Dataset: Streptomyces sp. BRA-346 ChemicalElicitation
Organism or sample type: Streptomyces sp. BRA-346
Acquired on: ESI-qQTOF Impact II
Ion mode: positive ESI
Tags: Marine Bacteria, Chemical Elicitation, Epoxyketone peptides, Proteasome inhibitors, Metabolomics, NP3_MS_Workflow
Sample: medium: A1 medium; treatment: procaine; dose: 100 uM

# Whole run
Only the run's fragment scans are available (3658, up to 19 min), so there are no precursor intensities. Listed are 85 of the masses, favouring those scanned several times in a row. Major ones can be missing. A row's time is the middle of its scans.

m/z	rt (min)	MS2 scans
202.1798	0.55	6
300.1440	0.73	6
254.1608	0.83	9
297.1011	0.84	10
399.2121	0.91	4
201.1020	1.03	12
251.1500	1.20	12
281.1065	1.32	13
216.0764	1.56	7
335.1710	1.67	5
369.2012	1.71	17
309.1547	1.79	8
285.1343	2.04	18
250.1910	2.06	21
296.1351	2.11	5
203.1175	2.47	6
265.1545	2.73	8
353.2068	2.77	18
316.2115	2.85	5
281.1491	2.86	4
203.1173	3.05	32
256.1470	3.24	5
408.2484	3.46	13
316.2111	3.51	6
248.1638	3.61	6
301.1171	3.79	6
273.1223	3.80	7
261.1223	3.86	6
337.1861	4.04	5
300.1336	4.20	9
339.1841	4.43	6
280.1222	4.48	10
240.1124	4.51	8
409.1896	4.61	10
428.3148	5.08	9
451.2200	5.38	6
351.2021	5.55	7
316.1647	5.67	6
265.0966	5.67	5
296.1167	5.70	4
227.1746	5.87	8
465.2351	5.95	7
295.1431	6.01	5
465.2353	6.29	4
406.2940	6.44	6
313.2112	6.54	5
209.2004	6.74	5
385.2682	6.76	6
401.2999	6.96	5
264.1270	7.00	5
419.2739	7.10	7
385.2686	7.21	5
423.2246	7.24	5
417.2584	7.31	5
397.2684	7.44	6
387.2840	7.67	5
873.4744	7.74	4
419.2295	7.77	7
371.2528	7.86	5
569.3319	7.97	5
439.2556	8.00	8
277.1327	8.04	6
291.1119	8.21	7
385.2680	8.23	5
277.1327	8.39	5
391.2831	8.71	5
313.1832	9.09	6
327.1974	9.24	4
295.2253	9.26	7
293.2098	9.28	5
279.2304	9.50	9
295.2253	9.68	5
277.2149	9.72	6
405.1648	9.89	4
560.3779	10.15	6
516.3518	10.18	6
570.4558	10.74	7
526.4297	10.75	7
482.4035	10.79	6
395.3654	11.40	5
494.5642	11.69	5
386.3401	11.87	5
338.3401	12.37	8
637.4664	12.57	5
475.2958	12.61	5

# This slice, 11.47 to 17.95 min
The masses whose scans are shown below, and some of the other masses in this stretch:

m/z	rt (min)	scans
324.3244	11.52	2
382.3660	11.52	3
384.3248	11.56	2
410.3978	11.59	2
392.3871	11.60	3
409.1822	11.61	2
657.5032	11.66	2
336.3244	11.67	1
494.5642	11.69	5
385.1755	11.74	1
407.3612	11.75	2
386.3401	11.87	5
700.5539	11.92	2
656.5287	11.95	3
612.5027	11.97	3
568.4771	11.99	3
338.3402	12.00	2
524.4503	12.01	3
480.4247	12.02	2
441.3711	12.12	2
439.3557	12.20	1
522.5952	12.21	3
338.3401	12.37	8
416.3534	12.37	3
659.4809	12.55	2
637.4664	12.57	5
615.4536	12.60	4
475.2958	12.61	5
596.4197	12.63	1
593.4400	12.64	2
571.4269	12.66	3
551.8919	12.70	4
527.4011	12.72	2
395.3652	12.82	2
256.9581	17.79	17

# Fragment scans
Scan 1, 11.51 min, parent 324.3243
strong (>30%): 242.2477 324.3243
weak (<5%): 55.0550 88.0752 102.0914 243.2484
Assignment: C21H42NO+; most likely C21H41NO as [M+H]+. No structure assigned.
Peak formulas, by exact mass:
- 55.0550 = C4H7+
- 88.0752 = C4H10NO+
- 102.0914 = C5H12NO+
- 242.2477 = C15H32NO+ (loss of C6H10)
- 324.3243 = C21H42NO+ (precursor)
Ranked candidates for C21H41NO [M+H]+:
- CCCCCCCCCCCCCCC(=O)NC1CCCCC1 (in silico): 23%
- not listed: 77%

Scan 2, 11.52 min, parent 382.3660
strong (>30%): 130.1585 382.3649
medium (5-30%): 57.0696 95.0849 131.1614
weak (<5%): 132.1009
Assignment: C24H48NO2+; most likely C24H47NO2 as [M+H]+. No structure assigned. Likely class: Fatty Acyls.
Peak formulas, by exact mass:
- 57.0696 = C4H9+
- 95.0849 = C7H11+
- 130.1585 = C8H20N+
- 132.1009 = C6H14NO2+
- 382.3649 = C24H48NO2+ (precursor)

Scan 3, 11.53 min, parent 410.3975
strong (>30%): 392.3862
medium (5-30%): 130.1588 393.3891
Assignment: Ion formula C26H52NO2+; adduct and structure open.
Peak formulas, by exact mass:
- 130.1588 = C8H20N+
- 392.3862 = C26H50NO+ (loss of H2O)

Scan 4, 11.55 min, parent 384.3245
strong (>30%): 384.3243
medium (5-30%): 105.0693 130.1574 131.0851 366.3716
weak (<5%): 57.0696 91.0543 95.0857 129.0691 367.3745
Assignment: Ion formula probably C26H42NO+.
Peak formulas, by exact mass:
- 57.0696 = C4H9+
- 91.0543 = C7H7+
- 95.0857 = C7H11+
- 105.0693 = C8H9+
- 129.0691 = C10H9+
- 130.1574 = C8H20N+
- 131.0851 = C10H11+
- 384.3243 = C26H42NO+ (precursor)

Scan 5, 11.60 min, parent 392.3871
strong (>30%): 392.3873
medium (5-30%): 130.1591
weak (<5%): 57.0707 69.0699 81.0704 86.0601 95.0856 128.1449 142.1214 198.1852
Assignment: Ion formula C26H50NO+; adduct and structure open.
Peak formulas, by exact mass:
- 57.0707 = C4H9+
- 69.0699 = C5H9+
- 81.0704 = C6H9+
- 86.0601 = C4H8NO+
- 95.0856 = C7H11+
- 130.1591 = C8H20N+
- 142.1214 = C8H16NO+
- 198.1852 = C12H24NO+
- 392.3873 = C26H50NO+ (precursor)

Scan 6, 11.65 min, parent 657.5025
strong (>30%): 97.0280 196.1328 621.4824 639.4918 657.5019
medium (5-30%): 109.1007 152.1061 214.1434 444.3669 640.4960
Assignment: Losses from the precursor: H2O to 639.4918, 2 H2O to 621.4824. Formula candidates: C36H69N2O8+, score 0.73. If right, neutral C36H68N2O8, [M+H]+. Under C36H69N2O8+: fragment formulas: 639.4918 C36H67N2O7+, 621.4824 C36H65N2O6+, 444.3669 C25H50NO5+, 214.1434 C11H20NO3+, 196.1328 C11H18NO2+, 152.1061 C9H14NO+, 109.1007 C8H13+, 97.0280 C5H5O2+. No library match.

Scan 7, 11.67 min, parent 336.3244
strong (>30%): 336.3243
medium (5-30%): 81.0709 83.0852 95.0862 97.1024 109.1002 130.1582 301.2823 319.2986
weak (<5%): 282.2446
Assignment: Ion formula probably C22H42NO+.
Peak formulas, by exact mass:
- 83.0852 = C6H11+
- 95.0862 = C7H11+
- 109.1002 = C8H13+
- 130.1582 = C8H20N+
- 319.2986 = C22H39O+ (loss of NH3)
- 336.3243 = C22H42NO+ (precursor)

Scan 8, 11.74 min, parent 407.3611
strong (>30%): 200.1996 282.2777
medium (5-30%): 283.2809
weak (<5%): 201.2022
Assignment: C25H47N2O2+; most likely C25H46N2O2 as [M+H]+. No structure assigned.
Peak formulas, by exact mass:
- 200.1996 = C12H26NO+
- 282.2777 = C18H36NO+
Ranked candidates for C25H46N2O2 [M+H]+:
- CCCCCCCCCCCC(=O)N(C(=O)NC1CCCCC1)C1CCCCC1 (in silico): 18%
- not listed: 82%

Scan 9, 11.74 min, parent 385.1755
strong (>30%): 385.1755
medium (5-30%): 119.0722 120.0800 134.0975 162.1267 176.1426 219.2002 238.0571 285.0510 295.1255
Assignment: Low-mass fragments fit 162.1267 C11H16N+, 120.0800 C8H10N+. Formula: undetermined. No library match.

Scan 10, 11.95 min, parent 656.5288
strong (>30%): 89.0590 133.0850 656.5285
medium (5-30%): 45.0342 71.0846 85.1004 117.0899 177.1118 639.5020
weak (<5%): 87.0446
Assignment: Tentatively CCCCCCCCCCCCCCCCOCCOCCOCCOCCOCCOCCOCCOCCOCCO or a related isomer (C34H70O10, [M+NH4]+). Likely class: Organooxygen compounds.
Peak formulas, by exact mass:
- 45.0342 = C2H5O+
- 71.0846 = C5H11+
- 85.1004 = C6H13+
- 87.0446 = C4H7O2+
- 117.0899 = C6H13O2+
- 639.5020 = C34H71O10+ (loss of NH3)
- 656.5285 = C34H74NO10+ (precursor)

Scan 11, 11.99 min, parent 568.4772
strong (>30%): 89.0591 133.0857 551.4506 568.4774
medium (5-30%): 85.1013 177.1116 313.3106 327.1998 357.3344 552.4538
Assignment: Tentatively CCCCCCCCCCCCCCCCOCCOCCOCCOCCOCCOCCOCCO or a related isomer (C30H62O8, [M+NH4]+). Likely class: Organooxygen compounds.
Peak formulas, by exact mass:
- 85.1013 = C6H13+
- 327.1998 = C14H31O8+
- 551.4506 = C30H63O8+ (loss of NH3)
- 568.4774 = C30H66NO8+ (precursor)

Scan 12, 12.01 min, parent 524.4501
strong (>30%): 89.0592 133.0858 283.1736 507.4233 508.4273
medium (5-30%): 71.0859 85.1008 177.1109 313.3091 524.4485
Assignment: Tentatively CCCCCCCCCCCCCCCCOCCOCCOCCOCCOCCOCCO or a related isomer (C28H58O7, [M+NH4]+). Likely class: Organooxygen compounds.
Peak formulas, by exact mass:
- 71.0859 = C5H11+
- 85.1008 = C6H13+
- 283.1736 = C12H27O7+
- 507.4233 = C28H59O7+ (loss of NH3)
- 524.4485 = C28H62NO7+ (precursor)

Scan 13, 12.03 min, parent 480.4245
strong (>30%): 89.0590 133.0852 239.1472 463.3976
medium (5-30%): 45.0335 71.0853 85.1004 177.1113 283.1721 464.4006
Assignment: Tentatively 2-[2-[2-[2-(2-hexadecoxyethoxy)ethoxy]ethoxy]ethoxy]ethanol, CCCCCCCCCCCCCCCCOCCOCCOCCOCCOCCO or a related isomer (C26H54O6, [M+NH4]+). Likely class: Organooxygen compounds.
Peak formulas, by exact mass:
- 45.0335 = C2H5O+
- 71.0853 = C5H11+
- 85.1004 = C6H13+
- 239.1472 = C10H23O6+
- 463.3976 = C26H55O6+ (loss of NH3)

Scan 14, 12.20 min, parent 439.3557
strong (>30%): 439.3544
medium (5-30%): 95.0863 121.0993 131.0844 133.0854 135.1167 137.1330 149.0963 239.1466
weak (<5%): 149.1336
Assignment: Ion formula probably C30H47O2+.
Peak formulas, by exact mass:
- 95.0863 = C7H11+
- 131.0844 = C10H11+
- 135.1167 = C10H15+
- 137.1330 = C10H17+
- 149.0963 = C10H13O+
- 439.3544 = C30H47O2+ (precursor)

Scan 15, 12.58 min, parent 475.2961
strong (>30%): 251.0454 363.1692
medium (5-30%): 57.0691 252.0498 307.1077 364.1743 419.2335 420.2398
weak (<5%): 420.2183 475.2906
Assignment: C28H44O4P+; most likely C28H43O4P as [M+H]+. No structure assigned. Likely class: Organic phosphoric acids and derivatives.
Peak formulas, by exact mass:
- 57.0691 = C4H9+
- 251.0454 = C12H12O4P+
- 307.1077 = C16H20O4P+
- 363.1692 = C20H28O4P+
- 419.2335 = C24H36O4P+ (loss of C4H8)
- 475.2906 = C28H44O4P+ (precursor)

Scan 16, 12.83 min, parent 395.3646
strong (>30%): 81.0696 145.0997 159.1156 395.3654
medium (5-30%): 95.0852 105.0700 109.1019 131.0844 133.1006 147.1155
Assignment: C29H47+; most likely C29H50O2 as [M+H-2H2O]+. No structure assigned.
Peak formulas, by exact mass:
- 81.0696 = C6H9+
- 95.0852 = C7H11+
- 105.0700 = C8H9+
- 109.1019 = C8H13+
- 131.0844 = C10H11+
- 133.1006 = C10H13+
- 145.0997 = C11H13+
- 147.1155 = C11H15+
- 159.1156 = C12H15+
- 395.3654 = C29H47+ (precursor)

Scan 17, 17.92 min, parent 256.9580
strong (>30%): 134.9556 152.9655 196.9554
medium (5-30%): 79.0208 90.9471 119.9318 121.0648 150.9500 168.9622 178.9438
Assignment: Reads as inorganic or metal-containing ion.

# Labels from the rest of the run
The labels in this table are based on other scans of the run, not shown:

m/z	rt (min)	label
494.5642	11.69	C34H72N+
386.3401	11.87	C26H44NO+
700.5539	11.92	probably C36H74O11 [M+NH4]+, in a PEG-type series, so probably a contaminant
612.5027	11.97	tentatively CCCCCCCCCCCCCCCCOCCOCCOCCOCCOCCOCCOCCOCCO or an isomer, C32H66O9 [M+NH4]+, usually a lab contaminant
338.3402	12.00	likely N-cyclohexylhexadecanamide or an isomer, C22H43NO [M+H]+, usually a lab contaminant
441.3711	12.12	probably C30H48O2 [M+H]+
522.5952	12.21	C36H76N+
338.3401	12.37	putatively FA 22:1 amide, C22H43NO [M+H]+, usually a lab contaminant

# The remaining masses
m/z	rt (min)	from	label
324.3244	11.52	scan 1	probably C21H41NO [M+H]+
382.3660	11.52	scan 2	probably C24H47NO2 [M+H]+
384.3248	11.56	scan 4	tentatively C26H42NO+
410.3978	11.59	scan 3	C26H52NO2+
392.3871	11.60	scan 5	C26H50NO+
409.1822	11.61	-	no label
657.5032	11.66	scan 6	no label
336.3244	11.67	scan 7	tentatively C22H42NO+
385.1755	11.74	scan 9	no label
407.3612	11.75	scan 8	probably C25H46N2O2 [M+H]+
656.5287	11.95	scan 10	tentatively CCCCCCCCCCCCCCCCOCCOCCOCCOCCOCCOCCOCCOCCOCCO or an isomer, C34H70O10 [M+NH4]+, usually a lab contaminant
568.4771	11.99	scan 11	tentatively CCCCCCCCCCCCCCCCOCCOCCOCCOCCOCCOCCOCCO or an isomer, C30H62O8 [M+NH4]+, usually a lab contaminant
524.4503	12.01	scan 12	tentatively CCCCCCCCCCCCCCCCOCCOCCOCCOCCOCCOCCO or an isomer, C28H58O7 [M+NH4]+, usually a lab contaminant
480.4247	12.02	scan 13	tentatively 2-[2-[2-[2-(2-hexadecoxyethoxy)ethoxy]ethoxy]ethoxy]ethanol or an isomer, C26H54O6 [M+NH4]+, usually a lab contaminant
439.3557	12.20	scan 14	tentatively C30H47O2+
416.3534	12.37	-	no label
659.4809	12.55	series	probably an ethoxylated polymer, one of a series with steps of C2H4O
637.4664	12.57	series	probably an ethoxylated polymer, one of a series with steps of C2H4O
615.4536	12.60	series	probably an ethoxylated polymer, one of a series with steps of C2H4O
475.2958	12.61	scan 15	probably C28H43O4P [M+H]+
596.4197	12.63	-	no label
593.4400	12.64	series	probably an ethoxylated polymer, one of a series with steps of C2H4O
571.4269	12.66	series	probably an ethoxylated polymer, one of a series with steps of C2H4O
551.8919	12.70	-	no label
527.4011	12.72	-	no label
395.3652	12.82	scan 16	probably C29H50O2 [M+H-2H2O]+
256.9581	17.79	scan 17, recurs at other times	probably an inorganic or metal-containing ion (perhaps background, or a peak's tail)